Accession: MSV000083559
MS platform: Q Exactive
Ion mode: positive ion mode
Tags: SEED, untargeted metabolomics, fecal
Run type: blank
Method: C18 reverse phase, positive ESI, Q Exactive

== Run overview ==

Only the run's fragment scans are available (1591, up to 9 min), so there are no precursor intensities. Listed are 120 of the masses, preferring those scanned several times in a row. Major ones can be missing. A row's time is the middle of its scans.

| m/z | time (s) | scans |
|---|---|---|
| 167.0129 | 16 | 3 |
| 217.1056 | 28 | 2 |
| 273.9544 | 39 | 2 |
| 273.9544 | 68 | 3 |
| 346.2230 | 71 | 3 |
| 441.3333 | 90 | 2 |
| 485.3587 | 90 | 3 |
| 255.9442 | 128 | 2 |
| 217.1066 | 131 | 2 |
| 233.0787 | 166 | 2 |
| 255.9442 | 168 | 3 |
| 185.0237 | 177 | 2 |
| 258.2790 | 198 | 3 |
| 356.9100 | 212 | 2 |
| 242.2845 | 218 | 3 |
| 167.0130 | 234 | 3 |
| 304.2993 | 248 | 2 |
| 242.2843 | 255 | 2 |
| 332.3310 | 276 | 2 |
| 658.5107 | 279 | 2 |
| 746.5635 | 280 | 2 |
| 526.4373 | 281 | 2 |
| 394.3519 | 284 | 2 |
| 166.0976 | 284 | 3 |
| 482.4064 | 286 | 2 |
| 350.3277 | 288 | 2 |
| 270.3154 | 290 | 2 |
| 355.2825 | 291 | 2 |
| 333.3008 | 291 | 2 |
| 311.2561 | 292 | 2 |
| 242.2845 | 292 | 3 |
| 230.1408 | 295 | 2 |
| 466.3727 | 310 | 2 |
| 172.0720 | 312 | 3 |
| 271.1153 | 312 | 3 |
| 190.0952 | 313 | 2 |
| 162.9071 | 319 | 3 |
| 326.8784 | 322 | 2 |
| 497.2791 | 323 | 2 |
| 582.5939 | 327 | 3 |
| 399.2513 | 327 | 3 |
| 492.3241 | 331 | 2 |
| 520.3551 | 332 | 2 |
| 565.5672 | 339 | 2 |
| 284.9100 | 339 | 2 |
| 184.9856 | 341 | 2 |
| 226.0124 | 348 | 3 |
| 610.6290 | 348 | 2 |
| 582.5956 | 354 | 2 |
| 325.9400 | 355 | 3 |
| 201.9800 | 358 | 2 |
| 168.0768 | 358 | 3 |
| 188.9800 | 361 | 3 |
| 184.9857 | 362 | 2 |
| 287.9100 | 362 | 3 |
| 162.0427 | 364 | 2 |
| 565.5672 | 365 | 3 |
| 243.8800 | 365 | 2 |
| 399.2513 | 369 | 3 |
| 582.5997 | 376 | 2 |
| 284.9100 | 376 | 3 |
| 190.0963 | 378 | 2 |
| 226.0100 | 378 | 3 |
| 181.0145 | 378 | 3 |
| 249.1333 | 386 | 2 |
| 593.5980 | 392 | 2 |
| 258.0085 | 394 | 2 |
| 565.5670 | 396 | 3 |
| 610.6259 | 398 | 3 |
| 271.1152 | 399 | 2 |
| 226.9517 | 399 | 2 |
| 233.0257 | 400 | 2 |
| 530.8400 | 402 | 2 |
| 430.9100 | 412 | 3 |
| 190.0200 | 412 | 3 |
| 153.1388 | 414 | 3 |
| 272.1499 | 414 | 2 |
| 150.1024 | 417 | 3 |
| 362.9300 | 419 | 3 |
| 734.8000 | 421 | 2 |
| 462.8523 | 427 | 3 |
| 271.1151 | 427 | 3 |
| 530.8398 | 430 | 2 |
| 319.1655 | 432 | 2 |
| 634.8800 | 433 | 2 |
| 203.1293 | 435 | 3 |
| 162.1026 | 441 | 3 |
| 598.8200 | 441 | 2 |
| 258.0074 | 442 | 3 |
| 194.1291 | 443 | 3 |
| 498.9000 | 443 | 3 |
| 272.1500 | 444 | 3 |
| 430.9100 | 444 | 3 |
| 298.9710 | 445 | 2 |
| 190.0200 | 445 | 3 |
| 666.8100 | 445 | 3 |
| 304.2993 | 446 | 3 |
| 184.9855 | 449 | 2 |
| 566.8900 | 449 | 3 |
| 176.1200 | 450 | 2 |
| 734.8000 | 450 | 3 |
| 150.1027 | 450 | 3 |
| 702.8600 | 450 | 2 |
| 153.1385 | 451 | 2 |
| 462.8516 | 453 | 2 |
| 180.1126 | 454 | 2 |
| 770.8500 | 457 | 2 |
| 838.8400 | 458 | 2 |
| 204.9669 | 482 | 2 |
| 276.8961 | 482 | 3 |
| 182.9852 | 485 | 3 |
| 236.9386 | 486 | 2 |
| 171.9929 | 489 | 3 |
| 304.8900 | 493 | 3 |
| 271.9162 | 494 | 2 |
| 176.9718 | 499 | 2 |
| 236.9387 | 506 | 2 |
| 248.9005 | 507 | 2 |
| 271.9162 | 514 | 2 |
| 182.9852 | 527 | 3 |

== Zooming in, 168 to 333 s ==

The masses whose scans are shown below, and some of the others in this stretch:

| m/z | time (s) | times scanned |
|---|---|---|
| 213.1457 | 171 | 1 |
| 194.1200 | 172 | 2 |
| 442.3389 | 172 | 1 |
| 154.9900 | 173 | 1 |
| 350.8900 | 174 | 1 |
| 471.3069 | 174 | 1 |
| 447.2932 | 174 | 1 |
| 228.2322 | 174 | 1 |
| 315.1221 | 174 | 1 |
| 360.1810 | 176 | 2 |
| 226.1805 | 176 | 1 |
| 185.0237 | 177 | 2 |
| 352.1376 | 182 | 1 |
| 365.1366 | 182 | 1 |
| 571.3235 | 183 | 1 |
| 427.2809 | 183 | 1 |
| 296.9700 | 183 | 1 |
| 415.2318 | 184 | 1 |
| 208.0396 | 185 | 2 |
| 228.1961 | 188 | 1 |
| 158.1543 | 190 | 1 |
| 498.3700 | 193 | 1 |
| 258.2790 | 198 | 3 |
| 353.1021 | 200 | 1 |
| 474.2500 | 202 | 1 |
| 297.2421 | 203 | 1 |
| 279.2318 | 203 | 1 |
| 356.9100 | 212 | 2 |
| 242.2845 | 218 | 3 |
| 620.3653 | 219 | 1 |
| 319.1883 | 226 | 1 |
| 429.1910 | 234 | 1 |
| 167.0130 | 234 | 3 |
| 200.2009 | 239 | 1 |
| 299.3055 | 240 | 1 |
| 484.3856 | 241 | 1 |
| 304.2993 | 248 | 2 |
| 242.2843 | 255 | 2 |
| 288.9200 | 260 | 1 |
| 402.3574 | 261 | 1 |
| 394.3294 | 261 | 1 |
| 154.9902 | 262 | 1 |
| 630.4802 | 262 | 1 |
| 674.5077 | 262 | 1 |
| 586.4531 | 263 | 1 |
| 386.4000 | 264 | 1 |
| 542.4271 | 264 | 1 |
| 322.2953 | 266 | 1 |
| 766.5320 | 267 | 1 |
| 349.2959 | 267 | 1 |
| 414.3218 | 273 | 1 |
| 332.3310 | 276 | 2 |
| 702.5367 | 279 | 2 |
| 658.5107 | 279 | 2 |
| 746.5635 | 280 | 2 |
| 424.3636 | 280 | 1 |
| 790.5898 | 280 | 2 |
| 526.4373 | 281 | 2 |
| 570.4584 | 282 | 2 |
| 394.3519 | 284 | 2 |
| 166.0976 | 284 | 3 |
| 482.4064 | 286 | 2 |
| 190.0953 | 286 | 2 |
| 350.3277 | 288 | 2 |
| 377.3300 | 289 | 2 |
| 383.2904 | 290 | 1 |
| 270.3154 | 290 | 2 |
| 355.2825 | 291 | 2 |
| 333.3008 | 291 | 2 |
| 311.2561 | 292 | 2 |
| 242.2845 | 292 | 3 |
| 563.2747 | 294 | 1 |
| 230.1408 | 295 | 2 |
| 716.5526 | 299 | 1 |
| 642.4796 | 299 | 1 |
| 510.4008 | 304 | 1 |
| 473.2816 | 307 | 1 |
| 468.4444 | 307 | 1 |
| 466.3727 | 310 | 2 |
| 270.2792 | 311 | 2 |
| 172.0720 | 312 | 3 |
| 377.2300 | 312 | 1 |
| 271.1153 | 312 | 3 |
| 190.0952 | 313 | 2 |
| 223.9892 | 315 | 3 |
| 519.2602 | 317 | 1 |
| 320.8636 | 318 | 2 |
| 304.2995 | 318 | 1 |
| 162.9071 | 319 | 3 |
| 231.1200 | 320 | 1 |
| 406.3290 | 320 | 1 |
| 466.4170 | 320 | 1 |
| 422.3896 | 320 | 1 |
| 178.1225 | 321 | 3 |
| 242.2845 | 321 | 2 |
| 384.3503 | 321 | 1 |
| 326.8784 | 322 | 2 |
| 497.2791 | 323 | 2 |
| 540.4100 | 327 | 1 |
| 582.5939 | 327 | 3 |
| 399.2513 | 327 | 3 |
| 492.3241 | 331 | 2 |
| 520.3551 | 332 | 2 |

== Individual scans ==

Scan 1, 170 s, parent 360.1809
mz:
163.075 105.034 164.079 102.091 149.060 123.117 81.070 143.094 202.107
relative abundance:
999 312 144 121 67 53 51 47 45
[M+NH4]+ of C20H22O5; best candidate, uncertain: Di(propylene glycol) dibenzoate, CC(COCC(C)OC(=O)c1ccccc1)OC(=O)c1ccccc1. Class: Benzene and substituted derivatives.
Peak assignments:
- 202.107 C9H16NO4+
- 163.075 C10H11O2+
- 149.060 C9H9O2+
- 123.117 C9H15+
- 105.034 C7H5O+
- 81.070 C6H9+
Ranked candidates for C20H22O5 [M+NH4]+:
- 0.61 Di(propylene glycol) dibenzoate, CC(COCC(C)OC(=O)c1ccccc1)OC(=O)c1ccccc1
- 0.14 2-(2-benzoyloxypropoxy)propyl benzoate, CC(COC(=O)c1ccccc1)OCC(C)OC(=O)c1ccccc1
- 0.06 2-(1-benzoyloxypropan-2-yloxy)propyl benzoate, CC(COC(=O)c1ccccc1)OC(C)COC(=O)c1ccccc1
- 0.04 3-(3-benzoyloxypropoxy)propyl benzoate, O=C(OCCCOCCCOC(=O)c1ccccc1)c1ccccc1
- 0.15 not listed

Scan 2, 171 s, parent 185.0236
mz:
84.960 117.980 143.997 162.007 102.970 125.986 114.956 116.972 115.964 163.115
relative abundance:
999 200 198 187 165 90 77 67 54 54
Likely inorganic or metal-containing ion.

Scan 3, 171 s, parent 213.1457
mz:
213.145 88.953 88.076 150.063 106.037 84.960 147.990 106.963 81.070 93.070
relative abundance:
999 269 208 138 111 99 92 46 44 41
Tentative composition C10H22NaO3+. This ion alone may not settle the call.

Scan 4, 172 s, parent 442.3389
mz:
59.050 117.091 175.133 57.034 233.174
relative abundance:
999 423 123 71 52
[M+NH4]+ of C21H44O8, probably PPG (7), CC(O)COC(C)COC(C)COC(C)COC(C)COC(C)COC(C)CO. Class: Organooxygen compounds.
Peak assignments:
- 233.174 C12H25O4+
- 175.133 C9H19O3+
- 117.091 C6H13O2+
- 59.050 C3H7O+
- 57.034 C3H5O+
Ranked candidates for C21H44O8 [M+NH4]+:
- 0.85 PPG (7), CC(O)COC(C)COC(C)COC(C)COC(C)COC(C)COC(C)CO
- 0.03 CC(O)COCC(C)OCC(C)OCC(C)OCC(C)OCC(C)OCC(C)O
- 0.12 not listed

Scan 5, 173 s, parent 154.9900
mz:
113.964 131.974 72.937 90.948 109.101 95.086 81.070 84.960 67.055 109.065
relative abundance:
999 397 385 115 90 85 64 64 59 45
Likely inorganic or metal-containing ion.

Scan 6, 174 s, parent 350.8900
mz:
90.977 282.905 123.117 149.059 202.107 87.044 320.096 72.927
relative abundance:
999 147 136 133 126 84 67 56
Low-mass fragments fit 123.117 C9H15+, 87.044 C4H7O2+.

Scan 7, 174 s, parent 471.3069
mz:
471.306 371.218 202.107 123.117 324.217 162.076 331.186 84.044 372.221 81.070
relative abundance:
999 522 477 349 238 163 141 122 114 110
Tentative composition C24H43N2O7+.
Peak assignments:
- 471.306 precursor
- 371.218 C18H31N2O6+
- 331.186 C15H27N2O6+
- 324.217 C18H30NO4+
- 202.107 C9H16NO4+
- 162.076 C6H12NO4+
- 123.117 C9H15+
- 84.044 C4H6NO+
- 81.070 C6H9+

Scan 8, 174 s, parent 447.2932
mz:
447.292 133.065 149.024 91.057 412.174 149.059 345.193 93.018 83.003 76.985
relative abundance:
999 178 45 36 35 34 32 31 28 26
Comes out with scan 4, and the two masses fit one molecule, C21H44O8, as [M+NH4]+ there and [M+Na]+ here. [M+Na]+ of C21H44O8, probably PPG (7), CC(O)COC(C)COC(C)COC(C)COC(C)COC(C)COC(C)CO. Class: Organooxygen compounds. This ion alone may not settle the call.
Peak assignments:
- 447.292 precursor
- 149.059 C9H9O2+
- 133.065 C9H9O+
- 93.018 C2H5O4+

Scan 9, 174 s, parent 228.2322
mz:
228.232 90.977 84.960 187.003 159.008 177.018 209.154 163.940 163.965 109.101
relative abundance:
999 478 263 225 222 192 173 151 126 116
Tentative composition C14H30NO+. This ion alone may not settle the call. Some main peaks are unassigned, so the spectrum may be mixed.

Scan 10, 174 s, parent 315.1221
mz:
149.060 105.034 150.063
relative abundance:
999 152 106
[M+H]+ of C18H18O5, probably Diethylene glycol dibenzoate, O=C(OCCOCCOC(=O)c1ccccc1)c1ccccc1.
Peak assignments:
- 149.060 C9H9O2+
- 105.034 C7H5O+ benzoyl
Ranked candidates for C18H18O5 [M+H]+:
- 0.84 Diethylene glycol dibenzoate, O=C(OCCOCCOC(=O)c1ccccc1)c1ccccc1
- 0.16 not listed

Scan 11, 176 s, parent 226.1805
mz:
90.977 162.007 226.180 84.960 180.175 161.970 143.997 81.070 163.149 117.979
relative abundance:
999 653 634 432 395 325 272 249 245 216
Tentative composition C13H24NO2+. Some main peaks are unassigned, so the spectrum may be mixed.

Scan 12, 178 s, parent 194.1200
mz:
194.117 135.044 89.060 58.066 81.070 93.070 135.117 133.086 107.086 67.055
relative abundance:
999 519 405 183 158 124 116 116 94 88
Low-mass fragments fit 89.060 C4H9O2+, 58.066 C3H8N+. Commonly read as 89.060 (polyethylene glycol unit), though other structures fit.

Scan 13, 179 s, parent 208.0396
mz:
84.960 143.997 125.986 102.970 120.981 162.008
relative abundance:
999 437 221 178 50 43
Reads as calcium adduct ion (CaC7H10N3O2+).

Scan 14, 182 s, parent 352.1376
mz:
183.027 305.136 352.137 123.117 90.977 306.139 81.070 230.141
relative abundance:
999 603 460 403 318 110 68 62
Formula candidates: C15H23NNaO7+, score 0.14. Low-mass fragments fit 123.117 C9H15+, 81.070 C6H9+.

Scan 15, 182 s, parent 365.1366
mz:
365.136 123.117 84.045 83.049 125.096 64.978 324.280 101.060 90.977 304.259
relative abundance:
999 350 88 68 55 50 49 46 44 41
Tentative composition C20H22NaO5+. A better scan would help confirm this.
Peak assignments:
- 365.136 precursor
- 125.096 C8H13O+
- 123.117 C9H15+
- 101.060 C5H9O2+
- 83.049 C5H7O+

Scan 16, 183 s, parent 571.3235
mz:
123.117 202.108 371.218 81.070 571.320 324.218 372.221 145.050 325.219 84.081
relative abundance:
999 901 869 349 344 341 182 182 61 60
Formula candidates: C28H47N2O10+, score 0.75. Under C28H47N2O10+: assigned ions: 371.218 C18H31N2O6+, 324.218 C18H30NO4+, 202.108 C9H16NO4+, 145.050 C6H9O4+, 123.117 C9H15+, 84.081 C5H10N+, 81.070 C6H9+.

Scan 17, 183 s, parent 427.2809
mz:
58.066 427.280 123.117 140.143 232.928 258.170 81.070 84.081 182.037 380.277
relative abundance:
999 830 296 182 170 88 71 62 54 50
C22H39N2O6+; most likely C22H38N2O6 as [M+H]+. No structure assigned.
Peak assignments:
- 427.280 precursor
- 258.170 C13H24NO4+
- 140.143 C9H18N+
- 123.117 C9H15+
- 84.081 C5H10N+
- 81.070 C6H9+
- 58.066 C3H8N+

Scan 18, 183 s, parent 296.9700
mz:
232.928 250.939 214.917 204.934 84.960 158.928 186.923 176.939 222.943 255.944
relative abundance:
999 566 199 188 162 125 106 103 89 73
Likely inorganic or metal-containing ion.

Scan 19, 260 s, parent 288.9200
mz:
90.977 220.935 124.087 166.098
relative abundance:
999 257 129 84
Likely inorganic or metal-containing ion.

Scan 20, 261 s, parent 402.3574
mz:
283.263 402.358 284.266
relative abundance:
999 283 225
Tentative composition C23H48NO4+.
Peak assignments:
- 402.358 precursor
- 283.263 C18H35O2+

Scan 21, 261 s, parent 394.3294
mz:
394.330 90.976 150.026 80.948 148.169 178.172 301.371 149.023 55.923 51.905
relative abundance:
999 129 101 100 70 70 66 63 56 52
Ion formula C22H45NNaO3+; adduct and structure open. This ion alone may not settle the call.

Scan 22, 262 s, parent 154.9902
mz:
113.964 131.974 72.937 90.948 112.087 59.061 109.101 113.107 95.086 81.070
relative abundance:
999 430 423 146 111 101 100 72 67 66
Reads as iron adduct ion (FeC4H7N2O+).

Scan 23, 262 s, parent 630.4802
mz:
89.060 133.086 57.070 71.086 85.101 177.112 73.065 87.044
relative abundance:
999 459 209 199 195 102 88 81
[M+NH4]+ of C31H64O11; a weak lead is CCCCCCCCCCCOCCOCCOCCOCCOCCOCCOCCOCCOCCOCCO or something close to it. Class: Organooxygen compounds.
Peak assignments:
- 177.112 C8H17O4+
- 133.086 C6H13O3+
- 89.060 C4H9O2+
- 87.044 C4H7O2+
- 85.101 C6H13+
- 73.065 C4H9O+
- 71.086 C5H11+
- 57.070 C4H9+

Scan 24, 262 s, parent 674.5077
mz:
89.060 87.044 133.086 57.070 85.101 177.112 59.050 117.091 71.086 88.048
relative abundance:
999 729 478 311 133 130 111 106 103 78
[M+NH4]+ of C33H68O12; a weak lead is CCCCCCCCCCCOCCOCCOCCOCCOCCOCCOCCOCCOCCOCCOCCO or something close to it. Class: Organooxygen compounds.
Peak assignments:
- 177.112 C8H17O4+
- 133.086 C6H13O3+
- 117.091 C6H13O2+
- 89.060 C4H9O2+
- 87.044 C4H7O2+
- 85.101 C6H13+
- 71.086 C5H11+
- 59.050 C3H7O+
- 57.070 C4H9+

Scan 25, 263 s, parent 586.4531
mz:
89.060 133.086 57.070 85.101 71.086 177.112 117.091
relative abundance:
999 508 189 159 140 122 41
[M+NH4]+ of C29H60O10; a weak lead is CCCCCCCCCCCOCCOCCOCCOCCOCCOCCOCCOCCOCCO or something close to it. Class: Organooxygen compounds.
Peak assignments:
- 177.112 C8H17O4+
- 133.086 C6H13O3+
- 117.091 C6H13O2+
- 89.060 C4H9O2+
- 85.101 C6H13+
- 71.086 C5H11+
- 57.070 C4H9+

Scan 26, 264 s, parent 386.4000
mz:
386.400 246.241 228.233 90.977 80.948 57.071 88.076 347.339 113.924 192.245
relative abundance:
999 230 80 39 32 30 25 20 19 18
Ion formula C24H52NO2+; adduct and structure open. A better scan would help confirm this.

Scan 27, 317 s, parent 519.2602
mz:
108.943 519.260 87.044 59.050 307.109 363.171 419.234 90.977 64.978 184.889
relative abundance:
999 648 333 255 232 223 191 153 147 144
Low-mass fragments fit 87.044 C4H7O2+, 59.050 C3H7O+.

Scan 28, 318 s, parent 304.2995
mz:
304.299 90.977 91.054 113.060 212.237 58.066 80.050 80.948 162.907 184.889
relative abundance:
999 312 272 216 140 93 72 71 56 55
Ion formula C21H38N+; adduct and structure open. A better scan would help confirm this.

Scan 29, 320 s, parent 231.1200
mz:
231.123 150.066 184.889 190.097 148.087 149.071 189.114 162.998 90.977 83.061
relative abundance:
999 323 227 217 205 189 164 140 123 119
Low-mass fragments fit 148.087 C8H10N3+, 83.061 C4H7N2+.

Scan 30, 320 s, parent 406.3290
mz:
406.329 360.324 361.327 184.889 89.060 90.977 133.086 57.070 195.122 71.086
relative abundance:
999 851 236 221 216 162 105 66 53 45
C23H45NNaO3+; most likely C23H45NO3 as [M+Na]+. No structure assigned. This ion alone may not settle the call.
Peak assignments:
- 406.329 precursor
- 360.324 C22H43NNaO+
- 71.086 C5H11+
- 57.070 C4H9+

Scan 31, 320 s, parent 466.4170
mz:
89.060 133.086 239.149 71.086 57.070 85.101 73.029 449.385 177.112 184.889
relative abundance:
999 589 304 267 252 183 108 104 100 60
Low-mass fragments fit 133.086 C6H13O3+, 89.060 C4H9O2+, 85.101 C6H13+, 73.029 C3H5O2+, 71.086 C5H11+, 57.070 C4H9+. Commonly read as 133.086 (polyethylene glycol unit), 89.060 (polyethylene glycol unit), though other structures fit.

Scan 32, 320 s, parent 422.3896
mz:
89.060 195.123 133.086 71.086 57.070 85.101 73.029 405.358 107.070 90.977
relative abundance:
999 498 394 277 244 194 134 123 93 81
Low-mass fragments fit 107.070 C4H11O3+, 89.060 C4H9O2+, 85.101 C6H13+, 73.029 C3H5O2+, 71.086 C5H11+, 57.070 C4H9+. Commonly read as 89.060 (polyethylene glycol unit), though other structures fit.

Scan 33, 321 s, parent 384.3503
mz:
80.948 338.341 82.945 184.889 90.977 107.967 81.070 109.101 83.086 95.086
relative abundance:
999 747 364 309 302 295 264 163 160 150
Low-mass fragments fit 109.101 C8H13+, 95.086 C7H11+, 83.086 C6H11+, 81.070 C6H9+.

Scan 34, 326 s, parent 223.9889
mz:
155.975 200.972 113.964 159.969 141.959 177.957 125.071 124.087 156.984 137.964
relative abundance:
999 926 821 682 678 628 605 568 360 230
Likely inorganic or metal-containing ion.

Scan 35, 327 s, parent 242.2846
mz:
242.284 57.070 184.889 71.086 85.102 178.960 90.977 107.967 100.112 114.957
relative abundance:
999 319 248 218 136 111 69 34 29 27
Ion formula C16H36N+; adduct and structure open. Class: Organonitrogen compounds. A better scan would help confirm this.
Peak assignments:
- 242.284 precursor
- 100.112 C6H14N+
- 85.102 C6H13+
- 71.086 C5H11+
- 57.070 C4H9+

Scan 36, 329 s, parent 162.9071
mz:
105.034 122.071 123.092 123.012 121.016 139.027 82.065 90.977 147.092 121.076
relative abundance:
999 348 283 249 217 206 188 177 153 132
No annotation.

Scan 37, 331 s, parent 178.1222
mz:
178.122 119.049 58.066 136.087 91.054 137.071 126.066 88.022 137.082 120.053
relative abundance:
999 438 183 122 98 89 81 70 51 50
C11H16NO+; most likely C11H15NO as [M+H]+. No structure assigned. A better scan would help confirm this.
Peak assignments:
- 178.122 precursor
- 119.049 C8H7O+
- 91.054 C7H7+
- 58.066 C3H8N+

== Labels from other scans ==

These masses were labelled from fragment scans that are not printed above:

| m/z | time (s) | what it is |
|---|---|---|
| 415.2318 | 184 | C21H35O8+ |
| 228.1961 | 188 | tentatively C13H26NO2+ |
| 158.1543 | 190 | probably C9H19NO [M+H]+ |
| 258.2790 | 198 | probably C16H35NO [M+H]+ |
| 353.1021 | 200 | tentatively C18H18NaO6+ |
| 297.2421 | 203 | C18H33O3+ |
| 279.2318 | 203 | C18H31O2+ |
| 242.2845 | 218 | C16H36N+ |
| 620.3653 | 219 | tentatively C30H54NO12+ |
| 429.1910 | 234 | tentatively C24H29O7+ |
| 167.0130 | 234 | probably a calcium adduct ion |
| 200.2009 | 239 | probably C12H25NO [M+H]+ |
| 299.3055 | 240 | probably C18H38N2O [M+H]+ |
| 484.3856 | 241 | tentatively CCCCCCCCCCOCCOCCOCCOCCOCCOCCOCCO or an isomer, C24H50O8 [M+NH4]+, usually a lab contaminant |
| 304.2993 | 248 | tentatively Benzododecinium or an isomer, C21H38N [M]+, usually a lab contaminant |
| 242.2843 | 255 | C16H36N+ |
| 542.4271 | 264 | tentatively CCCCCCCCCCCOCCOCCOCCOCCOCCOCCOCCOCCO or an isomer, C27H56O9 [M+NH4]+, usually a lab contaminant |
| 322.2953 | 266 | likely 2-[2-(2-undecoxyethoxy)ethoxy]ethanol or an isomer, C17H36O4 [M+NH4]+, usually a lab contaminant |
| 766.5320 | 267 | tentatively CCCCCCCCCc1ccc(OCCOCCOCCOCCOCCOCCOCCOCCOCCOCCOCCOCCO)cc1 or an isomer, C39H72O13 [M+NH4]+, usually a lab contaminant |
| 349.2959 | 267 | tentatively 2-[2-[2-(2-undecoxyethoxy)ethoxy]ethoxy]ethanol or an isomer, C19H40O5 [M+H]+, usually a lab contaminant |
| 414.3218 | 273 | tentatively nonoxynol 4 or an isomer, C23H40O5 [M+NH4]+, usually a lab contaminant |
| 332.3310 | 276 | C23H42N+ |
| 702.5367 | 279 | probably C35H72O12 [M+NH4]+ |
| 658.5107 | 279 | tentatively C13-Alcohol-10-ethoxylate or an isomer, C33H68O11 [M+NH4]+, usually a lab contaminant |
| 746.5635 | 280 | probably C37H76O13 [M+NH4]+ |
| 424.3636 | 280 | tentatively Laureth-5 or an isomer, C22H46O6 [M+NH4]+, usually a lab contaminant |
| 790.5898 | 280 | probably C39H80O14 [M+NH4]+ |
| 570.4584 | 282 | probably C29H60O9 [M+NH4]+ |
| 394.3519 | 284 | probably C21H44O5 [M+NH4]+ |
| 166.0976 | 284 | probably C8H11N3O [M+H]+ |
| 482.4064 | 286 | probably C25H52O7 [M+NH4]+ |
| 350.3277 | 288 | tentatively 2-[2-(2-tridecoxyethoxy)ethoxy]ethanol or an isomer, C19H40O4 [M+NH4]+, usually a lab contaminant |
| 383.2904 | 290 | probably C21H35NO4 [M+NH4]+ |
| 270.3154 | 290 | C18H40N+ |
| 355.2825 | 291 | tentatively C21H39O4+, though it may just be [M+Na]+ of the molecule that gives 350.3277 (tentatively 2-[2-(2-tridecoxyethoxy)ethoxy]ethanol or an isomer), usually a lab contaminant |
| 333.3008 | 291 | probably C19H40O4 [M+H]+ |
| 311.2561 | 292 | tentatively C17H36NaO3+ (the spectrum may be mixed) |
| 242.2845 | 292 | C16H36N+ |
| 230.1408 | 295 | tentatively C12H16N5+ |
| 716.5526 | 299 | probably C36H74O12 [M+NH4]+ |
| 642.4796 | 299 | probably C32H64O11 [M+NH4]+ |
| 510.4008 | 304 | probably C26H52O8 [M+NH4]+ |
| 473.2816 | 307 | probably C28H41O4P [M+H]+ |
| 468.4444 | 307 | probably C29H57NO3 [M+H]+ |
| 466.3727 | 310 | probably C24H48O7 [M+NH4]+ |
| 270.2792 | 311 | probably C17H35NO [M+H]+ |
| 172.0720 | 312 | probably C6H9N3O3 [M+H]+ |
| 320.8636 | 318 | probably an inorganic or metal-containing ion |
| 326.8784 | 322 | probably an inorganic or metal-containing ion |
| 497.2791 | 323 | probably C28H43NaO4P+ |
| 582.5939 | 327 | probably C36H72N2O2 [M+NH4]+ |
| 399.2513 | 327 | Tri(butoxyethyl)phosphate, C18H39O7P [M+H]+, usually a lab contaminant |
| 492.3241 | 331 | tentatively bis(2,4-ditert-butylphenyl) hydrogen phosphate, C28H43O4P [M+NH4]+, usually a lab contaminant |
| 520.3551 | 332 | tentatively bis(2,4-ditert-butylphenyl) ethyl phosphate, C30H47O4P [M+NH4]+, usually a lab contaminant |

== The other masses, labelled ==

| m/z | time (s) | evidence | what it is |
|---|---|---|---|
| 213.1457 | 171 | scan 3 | tentatively C10H22NaO3+ |
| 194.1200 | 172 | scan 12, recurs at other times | no label (perhaps background, or a peak's tail) |
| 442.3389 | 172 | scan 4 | likely PPG (7), C21H44O8 [M+NH4]+, usually a lab contaminant |
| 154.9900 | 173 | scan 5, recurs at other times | probably an inorganic or metal-containing ion (perhaps background, or a peak's tail) |
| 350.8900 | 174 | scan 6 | no label |
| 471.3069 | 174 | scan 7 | tentatively C24H43N2O7+ |
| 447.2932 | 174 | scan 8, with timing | probably [M+Na]+ of the molecule that gives 442.3389 (likely PPG (7)), usually a lab contaminant |
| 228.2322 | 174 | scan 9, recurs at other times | tentatively C14H30NO+ (the spectrum may be mixed) (perhaps background, or a peak's tail) |
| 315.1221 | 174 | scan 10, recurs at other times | likely Diethylene glycol dibenzoate, C18H18O5 [M+H]+, usually a lab contaminant (perhaps background, or a peak's tail) |
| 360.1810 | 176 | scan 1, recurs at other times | tentatively Di(propylene glycol) dibenzoate, C20H22O5 [M+NH4]+, usually a lab contaminant (perhaps background, or a peak's tail) |
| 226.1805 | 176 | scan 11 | tentatively C13H24NO2+ (the spectrum may be mixed) |
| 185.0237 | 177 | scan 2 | probably an inorganic or metal-containing ion |
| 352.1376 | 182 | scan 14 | no label |
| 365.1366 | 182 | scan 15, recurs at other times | tentatively C20H22NaO5+ (perhaps background, or a peak's tail) |
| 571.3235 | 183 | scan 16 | no label |
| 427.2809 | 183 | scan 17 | probably C22H38N2O6 [M+H]+ |
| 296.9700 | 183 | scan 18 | probably an inorganic or metal-containing ion |
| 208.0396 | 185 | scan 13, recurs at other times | probably a calcium adduct ion (perhaps background, or a peak's tail) |
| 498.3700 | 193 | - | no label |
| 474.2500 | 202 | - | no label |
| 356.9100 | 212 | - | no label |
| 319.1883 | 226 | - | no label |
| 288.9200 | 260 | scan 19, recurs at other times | probably an inorganic or metal-containing ion (perhaps background, or a peak's tail) |
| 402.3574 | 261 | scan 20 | tentatively C23H48NO4+ |
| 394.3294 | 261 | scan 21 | probably C22H45NNaO3+ |
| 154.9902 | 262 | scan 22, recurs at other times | probably an iron adduct ion (perhaps background, or a peak's tail) |
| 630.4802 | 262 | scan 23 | tentatively CCCCCCCCCCCOCCOCCOCCOCCOCCOCCOCCOCCOCCOCCO or an isomer, C31H64O11 [M+NH4]+, usually a lab contaminant |
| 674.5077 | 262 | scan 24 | tentatively CCCCCCCCCCCOCCOCCOCCOCCOCCOCCOCCOCCOCCOCCOCCO or an isomer, C33H68O12 [M+NH4]+, usually a lab contaminant |
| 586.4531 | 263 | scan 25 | tentatively CCCCCCCCCCCOCCOCCOCCOCCOCCOCCOCCOCCOCCO or an isomer, C29H60O10 [M+NH4]+, usually a lab contaminant |
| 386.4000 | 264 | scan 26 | probably C24H52NO2+ |
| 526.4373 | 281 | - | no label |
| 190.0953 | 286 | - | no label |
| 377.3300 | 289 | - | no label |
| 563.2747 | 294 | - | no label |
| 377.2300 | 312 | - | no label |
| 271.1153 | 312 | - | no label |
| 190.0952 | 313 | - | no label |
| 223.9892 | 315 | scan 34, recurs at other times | probably an inorganic or metal-containing ion (perhaps background, or a peak's tail) |
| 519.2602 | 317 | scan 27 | no label |
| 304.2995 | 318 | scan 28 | probably C21H38N+ |
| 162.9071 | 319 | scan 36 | no label |
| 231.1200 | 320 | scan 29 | no label |
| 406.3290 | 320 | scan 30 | probably C23H45NO3 [M+Na]+ |
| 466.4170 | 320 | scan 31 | no label |
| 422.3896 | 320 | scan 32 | no label |
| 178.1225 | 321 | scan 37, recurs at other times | probably C11H15NO [M+H]+ (perhaps background, or a peak's tail) |
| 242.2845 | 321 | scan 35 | probably C16H36N+ |
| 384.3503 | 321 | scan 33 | no label |
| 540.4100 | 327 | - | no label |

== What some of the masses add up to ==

- At 172 s, 2 masses probably come from one molecule, likely PPG (7) (C21H44O8), usually a lab contaminant: 442.3389 [M+NH4]+ and 447.2932 [M+Na]+.